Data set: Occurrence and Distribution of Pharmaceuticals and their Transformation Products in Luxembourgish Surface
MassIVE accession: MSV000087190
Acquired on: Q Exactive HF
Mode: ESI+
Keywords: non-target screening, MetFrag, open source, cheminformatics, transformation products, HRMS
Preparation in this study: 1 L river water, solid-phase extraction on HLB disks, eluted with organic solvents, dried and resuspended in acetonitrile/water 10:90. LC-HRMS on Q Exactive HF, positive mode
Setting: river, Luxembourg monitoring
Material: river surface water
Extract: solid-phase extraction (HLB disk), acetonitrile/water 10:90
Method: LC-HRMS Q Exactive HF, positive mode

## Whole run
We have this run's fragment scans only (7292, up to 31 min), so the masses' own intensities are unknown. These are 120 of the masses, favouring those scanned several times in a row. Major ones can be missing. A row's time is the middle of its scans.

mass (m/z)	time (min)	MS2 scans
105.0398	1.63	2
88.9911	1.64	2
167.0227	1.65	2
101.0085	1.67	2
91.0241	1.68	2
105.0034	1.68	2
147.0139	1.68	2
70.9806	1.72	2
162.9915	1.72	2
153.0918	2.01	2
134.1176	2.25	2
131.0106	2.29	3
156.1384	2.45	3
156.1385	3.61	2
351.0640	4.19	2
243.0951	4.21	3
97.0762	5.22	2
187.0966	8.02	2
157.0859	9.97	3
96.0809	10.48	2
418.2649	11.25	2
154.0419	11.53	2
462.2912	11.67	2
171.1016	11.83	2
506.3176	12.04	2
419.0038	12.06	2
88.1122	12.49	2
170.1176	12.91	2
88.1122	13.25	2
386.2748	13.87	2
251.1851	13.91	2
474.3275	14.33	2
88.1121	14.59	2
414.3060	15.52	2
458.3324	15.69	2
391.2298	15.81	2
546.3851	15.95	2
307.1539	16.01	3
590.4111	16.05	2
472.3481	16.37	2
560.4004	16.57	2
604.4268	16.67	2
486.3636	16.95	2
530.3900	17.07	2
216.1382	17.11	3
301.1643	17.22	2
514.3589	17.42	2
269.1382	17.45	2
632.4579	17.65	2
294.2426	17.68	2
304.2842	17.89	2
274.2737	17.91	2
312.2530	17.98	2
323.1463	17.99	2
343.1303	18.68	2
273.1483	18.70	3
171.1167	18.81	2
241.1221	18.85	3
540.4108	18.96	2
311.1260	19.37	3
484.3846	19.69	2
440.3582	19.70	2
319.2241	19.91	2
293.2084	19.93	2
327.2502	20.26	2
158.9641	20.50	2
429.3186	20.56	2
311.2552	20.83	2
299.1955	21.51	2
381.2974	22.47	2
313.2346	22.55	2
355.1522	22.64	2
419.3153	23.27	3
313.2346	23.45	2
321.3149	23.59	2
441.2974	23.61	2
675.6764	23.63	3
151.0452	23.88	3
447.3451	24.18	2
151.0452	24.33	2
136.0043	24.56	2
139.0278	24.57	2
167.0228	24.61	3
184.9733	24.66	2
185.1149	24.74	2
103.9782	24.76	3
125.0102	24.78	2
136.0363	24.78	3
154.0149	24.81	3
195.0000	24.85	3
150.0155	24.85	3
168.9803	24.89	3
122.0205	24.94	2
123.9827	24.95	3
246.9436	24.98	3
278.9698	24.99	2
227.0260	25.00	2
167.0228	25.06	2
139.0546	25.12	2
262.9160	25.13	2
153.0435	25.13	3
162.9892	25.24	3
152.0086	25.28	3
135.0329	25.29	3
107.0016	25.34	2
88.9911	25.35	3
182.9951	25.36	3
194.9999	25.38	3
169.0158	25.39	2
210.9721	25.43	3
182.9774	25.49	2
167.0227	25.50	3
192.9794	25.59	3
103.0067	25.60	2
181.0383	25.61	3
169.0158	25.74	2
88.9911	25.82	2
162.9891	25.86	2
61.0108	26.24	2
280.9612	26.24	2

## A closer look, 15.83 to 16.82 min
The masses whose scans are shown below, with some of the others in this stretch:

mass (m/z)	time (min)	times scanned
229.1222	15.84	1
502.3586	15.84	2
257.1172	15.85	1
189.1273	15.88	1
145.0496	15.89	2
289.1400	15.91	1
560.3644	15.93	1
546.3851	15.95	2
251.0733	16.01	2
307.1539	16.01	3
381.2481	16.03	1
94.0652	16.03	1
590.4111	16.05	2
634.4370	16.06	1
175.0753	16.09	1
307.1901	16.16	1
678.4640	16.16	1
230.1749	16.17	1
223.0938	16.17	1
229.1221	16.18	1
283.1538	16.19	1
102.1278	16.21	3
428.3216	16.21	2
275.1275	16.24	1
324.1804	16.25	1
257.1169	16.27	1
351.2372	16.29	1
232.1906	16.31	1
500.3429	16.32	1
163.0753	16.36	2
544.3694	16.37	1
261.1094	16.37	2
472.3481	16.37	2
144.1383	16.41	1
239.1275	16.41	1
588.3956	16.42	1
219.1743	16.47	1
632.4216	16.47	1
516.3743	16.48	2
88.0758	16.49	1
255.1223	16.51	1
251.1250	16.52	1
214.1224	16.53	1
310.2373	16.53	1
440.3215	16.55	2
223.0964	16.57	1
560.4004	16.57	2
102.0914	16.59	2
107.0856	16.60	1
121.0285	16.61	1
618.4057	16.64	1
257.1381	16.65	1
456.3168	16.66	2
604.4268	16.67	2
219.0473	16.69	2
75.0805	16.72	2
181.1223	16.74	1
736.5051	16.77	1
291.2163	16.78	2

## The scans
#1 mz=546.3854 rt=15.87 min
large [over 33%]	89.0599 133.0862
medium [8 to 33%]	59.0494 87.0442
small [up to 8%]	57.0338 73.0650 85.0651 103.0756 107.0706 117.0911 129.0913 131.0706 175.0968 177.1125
C25H56NO11+; most likely C25H52O11 as [M+NH4]+. No structure assigned. (p = 0.96). Class: Organooxygen compounds.
Possible structures for C25H52O11 [M+NH4]+ (probability): CC(CO)OCC(C)OCC(C)OCC(C)OCC(C)OCCOCCOCCOCCOCCO (in silico) (0.11) | CC(O)COC(C)COC(C)COC(C)COC(C)COCCOCCOCCOCCOCCO (in silico) (0.05) | other (0.84)
Fragment ions: 59.0494 = C3H7O+ | 87.0442 = C4H7O2+ | 89.0599 = C4H9O2+ | 117.0911 = C6H13O2+ | 133.0862 = C6H13O3+ | 177.1125 = C8H17O4+

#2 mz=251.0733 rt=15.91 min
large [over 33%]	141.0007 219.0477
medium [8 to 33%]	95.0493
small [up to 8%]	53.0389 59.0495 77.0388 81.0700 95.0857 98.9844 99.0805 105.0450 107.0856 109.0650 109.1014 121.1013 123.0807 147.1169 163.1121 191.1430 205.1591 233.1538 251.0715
Ion formula probably C13H15O3S+. (p = 0.55).
Fragment ions: 95.0493 = C6H7O+ | 141.0007 = C6H5O2S+ | 219.0477 = C12H11O2S+ | 251.0715 = C13H15O3S+ precursor

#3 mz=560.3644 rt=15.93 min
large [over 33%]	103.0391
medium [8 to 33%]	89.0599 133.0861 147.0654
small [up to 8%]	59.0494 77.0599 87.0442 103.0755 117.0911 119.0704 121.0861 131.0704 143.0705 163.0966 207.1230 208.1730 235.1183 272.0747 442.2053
C25H54NO12+; most likely C25H50O12 as [M+NH4]+. No structure assigned. (p = 0.99). Class: Carboxylic acids and derivatives.
Possible structures for C25H50O12 [M+NH4]+ (probability): COCCOCCOCCOCCOCCOCCOCCOCCOCCOCC(=O)OC(C)(C)C (0.50) | other (0.50)
Fragment ions: 59.0494 = C3H7O+ | 87.0442 = C4H7O2+ | 89.0599 = C4H9O2+ | 103.0391 = C4H7O3+ | 121.0861 = C5H13O3+ | 131.0704 = C6H11O3+ | 133.0861 = C6H13O3+ | 147.0654 = C6H11O4+ | 207.1230 = C9H19O5+

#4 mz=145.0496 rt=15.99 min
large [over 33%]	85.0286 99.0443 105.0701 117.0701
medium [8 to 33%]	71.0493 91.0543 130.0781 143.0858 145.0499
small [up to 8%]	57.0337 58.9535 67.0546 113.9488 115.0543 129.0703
Composition C6H9O4+; not identified further. (p = 0.96).
Fragment ions: 57.0337 = C3H5O+ | 67.0546 = C5H7+ | 71.0493 = C4H7O+ | 85.0286 = C4H5O2+ | 99.0443 = C5H7O2+ | 145.0499 = C6H9O4+ precursor

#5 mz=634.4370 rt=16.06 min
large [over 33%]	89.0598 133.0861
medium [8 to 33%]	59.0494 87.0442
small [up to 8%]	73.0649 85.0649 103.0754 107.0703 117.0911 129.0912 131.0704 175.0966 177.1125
Ion formula probably C29H64NO13+. (p = 0.66).
Possible structures for C29H60O13 [M+NH4]+ (probability): CCCCCOCCOCCOCCOCCOCCOCCOCCOCCOCCOCCOCCOCCO (0.27) | CCC(C)COCCOCCOCCOCCOCCOCCOCCOCCOCCOCCOCCOCCO (0.05) | other (0.68)
Fragment ions: 59.0494 = C3H7O+ | 87.0442 = C4H7O2+ | 89.0598 = C4H9O2+ | 117.0911 = C6H13O2+ | 131.0704 = C6H11O3+ | 133.0861 = C6H13O3+ | 177.1125 = C8H17O4+

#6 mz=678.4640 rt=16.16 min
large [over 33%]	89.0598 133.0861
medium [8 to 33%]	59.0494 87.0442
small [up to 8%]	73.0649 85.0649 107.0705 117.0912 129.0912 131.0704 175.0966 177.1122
C31H68NO14+; most likely C31H64O14 as [M+NH4]+. No structure assigned. (p = 0.92). Class: Organooxygen compounds.
Fragment ions: 59.0494 = C3H7O+ | 87.0442 = C4H7O2+ | 89.0598 = C4H9O2+ | 131.0704 = C6H11O3+ | 133.0861 = C6H13O3+ | 177.1122 = C8H17O4+

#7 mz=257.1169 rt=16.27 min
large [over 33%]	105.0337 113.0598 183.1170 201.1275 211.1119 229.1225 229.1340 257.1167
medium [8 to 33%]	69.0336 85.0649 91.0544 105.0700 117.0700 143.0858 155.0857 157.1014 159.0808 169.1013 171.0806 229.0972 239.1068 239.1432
Composition C16H17O3+; not identified further. (p = 0.99).
Fragment ions: 69.0336 = C4H5O+ | 85.0649 = C5H9O+ | 91.0544 = C7H7+ | 105.0337 = C7H5O+ | 105.0700 = C8H9+ | 113.0598 = C6H9O2+ | 117.0700 = C9H9+ | 143.0858 = C11H11+ | 155.0857 = C12H11+ | 157.1014 = C12H13+ | 159.0808 = C11H11O+ | 169.1013 = C13H13+ | 171.0806 = C12H11O+ | 183.1170 = C14H15+ | 201.1275 = C14H17O+ | 211.1119 = C15H15O+ | 229.1225 = C15H17O2+ | 239.1068 = C16H15O2+ | 257.1167 = C16H17O3+ precursor

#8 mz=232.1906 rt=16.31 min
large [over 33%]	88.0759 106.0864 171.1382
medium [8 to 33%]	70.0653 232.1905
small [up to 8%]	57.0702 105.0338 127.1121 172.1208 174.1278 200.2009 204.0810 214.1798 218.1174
Composition C12H26NO3+; not identified further. (p = 1.00). Class: Fatty Acyls.
Fragment ions: 57.0702 = C4H9+ | 70.0653 = C4H8N+ | 88.0759 = C4H10NO+ | 106.0864 = C4H12NO2+ | 127.1121 = C8H15O+ | 171.1382 = C10H19O2+ | 232.1905 = C12H26NO3+ precursor

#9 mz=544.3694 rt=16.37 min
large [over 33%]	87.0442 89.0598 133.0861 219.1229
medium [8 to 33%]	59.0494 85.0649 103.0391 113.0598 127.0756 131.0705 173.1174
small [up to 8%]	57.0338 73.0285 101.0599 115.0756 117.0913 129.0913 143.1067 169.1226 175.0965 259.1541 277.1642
C25H54NO11+; most likely C25H50O11 as [M+NH4]+. No structure assigned. (p = 0.94).
Fragment ions: 57.0338 = C3H5O+ | 59.0494 = C3H7O+ | 73.0285 = C3H5O2+ | 85.0649 = C5H9O+ | 87.0442 = C4H7O2+ | 89.0598 = C4H9O2+ | 101.0599 = C5H9O2+ | 103.0391 = C4H7O3+ | 113.0598 = C6H9O2+ | 115.0756 = C6H11O2+ | 117.0913 = C6H13O2+ | 127.0756 = C7H11O2+ | 129.0913 = C7H13O2+ | 131.0705 = C6H11O3+ | 133.0861 = C6H13O3+ | 143.1067 = C8H15O2+ | 173.1174 = C9H17O3+ | 219.1229 = C10H19O5+ | 259.1541 = C13H23O5+ | 277.1642 = C13H25O6+

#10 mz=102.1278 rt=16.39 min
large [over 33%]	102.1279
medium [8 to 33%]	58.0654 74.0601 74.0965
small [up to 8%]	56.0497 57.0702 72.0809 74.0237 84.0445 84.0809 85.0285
C6H16N+; most likely C6H15N as [M+H]+. No structure assigned. (p = 0.98). Class: Organonitrogen compounds.
Possible structures for C6H15N [M+H]+ (probability): Triethylamine, CCN(CC)CC (0.57) | hexylamine, CCCCCCN (0.04) | other (0.39)
Fragment ions: 57.0702 = C4H9+ | 58.0654 = C3H8N+ | 72.0809 = C4H10N+ | 74.0965 = C4H12N+ | 102.1279 = C6H16N+ precursor

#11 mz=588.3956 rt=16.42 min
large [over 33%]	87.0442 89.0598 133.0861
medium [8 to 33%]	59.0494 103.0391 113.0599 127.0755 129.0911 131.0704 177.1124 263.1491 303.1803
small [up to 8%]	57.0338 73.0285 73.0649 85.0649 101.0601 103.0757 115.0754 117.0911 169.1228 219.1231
C27H58NO12+; most likely C27H54O12 as [M+NH4]+. No structure assigned. (p = 0.96). Class: Carboxylic acids and derivatives.
Fragment ions: 57.0338 = C3H5O+ | 59.0494 = C3H7O+ | 73.0285 = C3H5O2+ | 85.0649 = C5H9O+ | 87.0442 = C4H7O2+ | 89.0598 = C4H9O2+ | 103.0391 = C4H7O3+ | 113.0599 = C6H9O2+ | 117.0911 = C6H13O2+ | 127.0755 = C7H11O2+ | 129.0911 = C7H13O2+ | 131.0704 = C6H11O3+ | 133.0861 = C6H13O3+ | 177.1124 = C8H17O4+ | 263.1491 = C12H23O6+ | 303.1803 = C15H27O6+

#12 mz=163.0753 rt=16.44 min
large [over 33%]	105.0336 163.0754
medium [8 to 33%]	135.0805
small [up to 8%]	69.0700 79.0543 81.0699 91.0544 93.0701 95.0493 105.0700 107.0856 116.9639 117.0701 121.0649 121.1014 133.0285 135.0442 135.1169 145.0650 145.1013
Composition C10H11O2+; not identified further. (p = 1.00).
Fragment ions: 105.0336 = C7H5O+ | 107.0856 = C8H11+ | 133.0285 = C8H5O2+ | 135.0442 = C8H7O2+ | 135.0805 = C9H11O+ | 163.0754 = C10H11O2+ precursor

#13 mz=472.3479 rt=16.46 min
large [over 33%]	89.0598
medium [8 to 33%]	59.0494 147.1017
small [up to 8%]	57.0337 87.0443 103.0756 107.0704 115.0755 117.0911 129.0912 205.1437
C22H50NO9+; most likely C22H46O9 as [M+NH4]+. No structure assigned. (p = 0.97). Class: Organooxygen compounds.
Fragment ions: 59.0494 = C3H7O+ | 89.0598 = C4H9O2+ | 117.0911 = C6H13O2+ | 147.1017 = C7H15O3+

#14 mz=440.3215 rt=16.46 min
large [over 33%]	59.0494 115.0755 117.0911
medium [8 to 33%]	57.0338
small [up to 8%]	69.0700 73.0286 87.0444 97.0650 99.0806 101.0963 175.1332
C21H46NO8+; most likely C21H42O8 as [M+NH4]+. No structure assigned. (p = 1.00). Class: Organooxygen compounds.
Possible structures for C21H42O8 [M+NH4]+ (probability): CC(O)COC(C)COC(C)COC(C)COC(C)COC(C)COCC1CO1 (in silico) (0.10) | CC(=O)COC(C)COC(C)COC(C)COC(C)COC(C)COC(C)CO (in silico) (0.03) | other (0.87)
Fragment ions: 57.0338 = C3H5O+ | 59.0494 = C3H7O+ | 97.0650 = C6H9O+ | 115.0755 = C6H11O2+ | 117.0911 = C6H13O2+ | 175.1332 = C9H19O3+

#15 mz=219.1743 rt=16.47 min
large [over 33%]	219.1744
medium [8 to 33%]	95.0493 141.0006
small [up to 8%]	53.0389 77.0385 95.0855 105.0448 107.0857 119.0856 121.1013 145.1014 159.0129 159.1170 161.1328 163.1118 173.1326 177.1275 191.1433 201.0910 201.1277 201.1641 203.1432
Composition C15H23O+; not identified further.

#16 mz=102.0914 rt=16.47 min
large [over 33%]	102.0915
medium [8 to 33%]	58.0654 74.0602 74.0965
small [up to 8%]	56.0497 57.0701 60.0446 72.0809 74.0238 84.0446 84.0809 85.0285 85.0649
Composition C5H12NO+; not identified further. (p = 1.00).
Fragment ions: 56.0497 = C3H6N+ | 57.0701 = C4H9+ | 58.0654 = C3H8N+ | 72.0809 = C4H10N+ | 74.0602 = C3H8NO+ | 74.0965 = C4H12N+ | 84.0809 = C5H10N+ | 85.0649 = C5H9O+ | 102.0915 = C5H12NO+ precursor

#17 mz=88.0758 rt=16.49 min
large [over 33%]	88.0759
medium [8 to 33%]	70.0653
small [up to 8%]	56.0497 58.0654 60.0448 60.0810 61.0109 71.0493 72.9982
C4H10NO+; most likely C4H9NO as [M+H]+. No structure assigned. (p = 0.92).
Possible structures for C4H9NO [M+H]+ (probability): 3-iminobutan-2-ol, CC(=N)C(C)O (0.06) | 4-iminobutan-2-ol, CC(O)CC=N (0.06) | 4-iminobutan-1-ol, N=CCCCO (0.05) | other (0.83)
Fragment ions: 56.0497 = C3H6N+ | 58.0654 = C3H8N+ | 60.0810 = C3H10N+ | 70.0653 = C4H8N+ | 71.0493 = C4H7O+ | 88.0759 = C4H10NO+ precursor

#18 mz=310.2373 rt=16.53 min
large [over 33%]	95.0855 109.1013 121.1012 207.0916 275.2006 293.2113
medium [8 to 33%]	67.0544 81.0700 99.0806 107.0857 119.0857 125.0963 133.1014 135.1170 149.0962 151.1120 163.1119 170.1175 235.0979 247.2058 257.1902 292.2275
Composition C18H32NO3+; not identified further. This scan alone may not settle the call. (p = 0.91).
Fragment ions: 67.0544 = C5H7+ | 81.0700 = C6H9+ | 95.0855 = C7H11+ | 99.0806 = C6H11O+ | 107.0857 = C8H11+ | 109.1013 = C8H13+ | 119.0857 = C9H11+ | 121.1012 = C9H13+ | 125.0963 = C8H13O+ | 133.1014 = C10H13+ | 135.1170 = C10H15+ | 149.0962 = C10H13O+ | 151.1120 = C10H15O+ | 163.1119 = C11H15O+ | 170.1175 = C9H16NO2+ | 247.2058 = C17H27O+ | 257.1902 = C18H25O+ | 275.2006 = C18H27O2+ | 292.2275 = C18H30NO2+ | 293.2113 = C18H29O3+

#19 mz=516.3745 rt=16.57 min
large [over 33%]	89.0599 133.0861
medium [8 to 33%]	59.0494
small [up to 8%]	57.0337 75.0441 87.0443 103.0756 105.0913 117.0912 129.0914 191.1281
C24H54NO10+; most likely C24H50O10 as [M+NH4]+. No structure assigned. (p = 0.95). Class: Organooxygen compounds.
Fragment ions: 59.0494 = C3H7O+ | 89.0599 = C4H9O2+ | 117.0912 = C6H13O2+ | 133.0861 = C6H13O3+ | 191.1281 = C9H19O4+

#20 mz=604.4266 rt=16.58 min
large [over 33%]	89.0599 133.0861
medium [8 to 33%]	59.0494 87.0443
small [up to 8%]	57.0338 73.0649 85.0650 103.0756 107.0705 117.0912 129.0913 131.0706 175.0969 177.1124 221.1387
C28H62NO12+; most likely C28H58O12 as [M+NH4]+. No structure assigned. (p = 0.93). Class: Organooxygen compounds.
Possible structures for C28H58O12 [M+NH4]+ (probability): CC(CO)OCC(C)OCC(C)OCC(C)OCC(C)OCC(C)OCCOCCOCCOCCOCCO (in silico) (0.09) | CC(O)COC(C)COC(C)COC(C)COC(C)COC(C)COCCOCCOCCOCCOCCO (in silico) (0.04) | other (0.87)
Fragment ions: 59.0494 = C3H7O+ | 87.0443 = C4H7O2+ | 89.0599 = C4H9O2+ | 117.0912 = C6H13O2+ | 133.0861 = C6H13O3+ | 177.1124 = C8H17O4+

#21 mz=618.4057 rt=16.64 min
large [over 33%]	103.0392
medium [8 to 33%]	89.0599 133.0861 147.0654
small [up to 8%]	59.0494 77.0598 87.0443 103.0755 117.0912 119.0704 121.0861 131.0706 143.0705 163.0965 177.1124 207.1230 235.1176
C28H60NO13+; most likely C28H56O13 as [M+NH4]+. No structure assigned. (p = 0.97).
Fragment ions: 59.0494 = C3H7O+ | 87.0443 = C4H7O2+ | 89.0599 = C4H9O2+ | 103.0392 = C4H7O3+ | 121.0861 = C5H13O3+ | 131.0706 = C6H11O3+ | 133.0861 = C6H13O3+ | 147.0654 = C6H11O4+ | 207.1230 = C9H19O5+ | 235.1176 = C10H19O6+

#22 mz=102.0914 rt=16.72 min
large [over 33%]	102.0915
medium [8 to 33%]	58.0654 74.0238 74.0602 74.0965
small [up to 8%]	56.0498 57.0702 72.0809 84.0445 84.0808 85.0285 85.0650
Composition C5H12NO+; not identified further. (p = 1.00).
Fragment ions: 56.0498 = C3H6N+ | 57.0702 = C4H9+ | 58.0654 = C3H8N+ | 72.0809 = C4H10N+ | 74.0602 = C3H8NO+ | 74.0965 = C4H12N+ | 84.0808 = C5H10N+ | 85.0650 = C5H9O+ | 102.0915 = C5H12NO+ precursor

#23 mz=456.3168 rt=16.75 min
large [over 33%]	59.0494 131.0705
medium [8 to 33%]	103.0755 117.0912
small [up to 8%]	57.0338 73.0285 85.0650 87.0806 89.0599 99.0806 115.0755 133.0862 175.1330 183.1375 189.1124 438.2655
C21H46NO9+; most likely C21H42O9 as [M+NH4]+. No structure assigned. (p = 0.99). Class: Organooxygen compounds.
Possible structures for C21H42O9 [M+NH4]+ (probability): CC(O)COC(C)COC(C)COC(C)COC(C)COC(C)COC(C)C(=O)O (in silico) (0.15) | CC(O)COC(C)COC(C)COC(C)COC(C)COC(C)COCCC(=O)O (0.05) | other (0.80)
Fragment ions: 59.0494 = C3H7O+ | 103.0755 = C5H11O2+ | 117.0912 = C6H13O2+ | 131.0705 = C6H11O3+

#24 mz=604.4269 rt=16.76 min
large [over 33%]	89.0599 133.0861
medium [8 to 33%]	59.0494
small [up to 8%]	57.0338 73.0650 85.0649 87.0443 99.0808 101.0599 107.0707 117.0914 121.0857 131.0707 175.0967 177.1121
C28H62NO12+; most likely C28H58O12 as [M+NH4]+. No structure assigned. (p = 0.92). Class: Organooxygen compounds.
Possible structures for C28H58O12 [M+NH4]+ (probability): CC(CO)OCC(C)OCC(C)OCC(C)OCC(C)OCC(C)OCCOCCOCCOCCOCCO (in silico) (0.09) | CC(O)COC(C)COC(C)COC(C)COC(C)COC(C)COCCOCCOCCOCCOCCO (in silico) (0.04) | other (0.87)
Fragment ions: 59.0494 = C3H7O+ | 87.0443 = C4H7O2+ | 89.0599 = C4H9O2+ | 131.0707 = C6H11O3+ | 133.0861 = C6H13O3+ | 177.1121 = C8H17O4+

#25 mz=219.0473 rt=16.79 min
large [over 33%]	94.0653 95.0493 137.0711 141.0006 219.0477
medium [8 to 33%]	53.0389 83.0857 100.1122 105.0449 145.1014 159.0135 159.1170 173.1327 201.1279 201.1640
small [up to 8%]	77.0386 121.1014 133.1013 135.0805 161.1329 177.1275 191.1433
Composition C12H11O2S+; not identified further. This scan alone may not settle the call.

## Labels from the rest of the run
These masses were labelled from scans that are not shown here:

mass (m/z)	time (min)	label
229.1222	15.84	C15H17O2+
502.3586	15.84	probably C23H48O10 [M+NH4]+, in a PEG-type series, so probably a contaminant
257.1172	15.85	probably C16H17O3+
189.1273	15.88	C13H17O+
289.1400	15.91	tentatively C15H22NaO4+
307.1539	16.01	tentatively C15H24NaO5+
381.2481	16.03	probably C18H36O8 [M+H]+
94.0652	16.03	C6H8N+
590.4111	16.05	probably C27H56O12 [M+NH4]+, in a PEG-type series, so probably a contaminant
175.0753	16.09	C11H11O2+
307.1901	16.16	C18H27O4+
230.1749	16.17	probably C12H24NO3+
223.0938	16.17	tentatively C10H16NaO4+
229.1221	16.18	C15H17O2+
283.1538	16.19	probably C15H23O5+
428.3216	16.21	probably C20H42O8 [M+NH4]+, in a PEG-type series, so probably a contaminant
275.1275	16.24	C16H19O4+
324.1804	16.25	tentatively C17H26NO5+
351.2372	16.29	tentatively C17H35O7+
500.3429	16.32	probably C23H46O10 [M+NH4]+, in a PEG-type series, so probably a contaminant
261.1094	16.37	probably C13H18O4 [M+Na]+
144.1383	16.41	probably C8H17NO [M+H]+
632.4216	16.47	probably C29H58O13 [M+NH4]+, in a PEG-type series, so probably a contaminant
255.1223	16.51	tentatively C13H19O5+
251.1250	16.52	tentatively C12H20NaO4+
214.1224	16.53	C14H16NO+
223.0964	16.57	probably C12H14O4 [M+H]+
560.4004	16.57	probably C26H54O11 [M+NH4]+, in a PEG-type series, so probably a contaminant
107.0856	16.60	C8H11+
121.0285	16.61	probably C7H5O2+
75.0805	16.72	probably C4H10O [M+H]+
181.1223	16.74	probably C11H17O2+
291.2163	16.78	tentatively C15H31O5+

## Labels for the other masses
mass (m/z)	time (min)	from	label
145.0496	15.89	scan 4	C6H9O4+
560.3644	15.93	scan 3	probably C25H50O12 [M+NH4]+
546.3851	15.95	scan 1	probably C25H52O11 [M+NH4]+, in a PEG-type series, so probably a contaminant
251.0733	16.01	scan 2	tentatively C13H15O3S+
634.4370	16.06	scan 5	tentatively C29H64NO13+, in a PEG-type series, so probably a contaminant
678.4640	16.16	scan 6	probably C31H64O14 [M+NH4]+, in a PEG-type series, so probably a contaminant
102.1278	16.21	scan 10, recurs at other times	probably C6H15N [M+H]+ (perhaps background, or a peak's tail)
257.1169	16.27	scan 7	C16H17O3+
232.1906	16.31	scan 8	C12H26NO3+
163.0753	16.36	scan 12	C10H11O2+
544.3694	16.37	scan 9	probably C25H50O11 [M+NH4]+, in a PEG-type series, so probably a contaminant
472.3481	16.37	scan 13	probably C22H46O9 [M+NH4]+, in a PEG-type series, so probably a contaminant
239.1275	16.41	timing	probably [M+H]+ of the molecule that gives 261.1094 (C13H18O4)
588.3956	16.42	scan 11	probably C27H54O12 [M+NH4]+, in a PEG-type series, so probably a contaminant
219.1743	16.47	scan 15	probably C15H23O+
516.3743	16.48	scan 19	probably C24H50O10 [M+NH4]+, in a PEG-type series, so probably a contaminant
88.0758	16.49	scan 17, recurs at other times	probably C4H9NO [M+H]+ (perhaps background, or a peak's tail)
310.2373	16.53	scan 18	probably C18H32NO3+
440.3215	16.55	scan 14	probably C21H42O8 [M+NH4]+
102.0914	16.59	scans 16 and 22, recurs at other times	C5H12NO+ (perhaps background, or a peak's tail)
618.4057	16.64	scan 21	probably C28H56O13 [M+NH4]+
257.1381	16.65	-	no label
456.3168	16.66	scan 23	probably C21H42O9 [M+NH4]+, in a PEG-type series, so probably a contaminant
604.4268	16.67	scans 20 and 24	probably C28H58O12 [M+NH4]+, in a PEG-type series, so probably a contaminant
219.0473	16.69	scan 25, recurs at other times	probably C12H11O2S+ (perhaps background, or a peak's tail)
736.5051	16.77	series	likely a PEG-type polymer or detergent, in a series 44.026 Da apart in neutral mass

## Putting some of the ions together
- At 16.37 min, 2 masses probably come from one molecule, C13H18O4: 261.1094 [M+Na]+ and 239.1275 [M+H]+.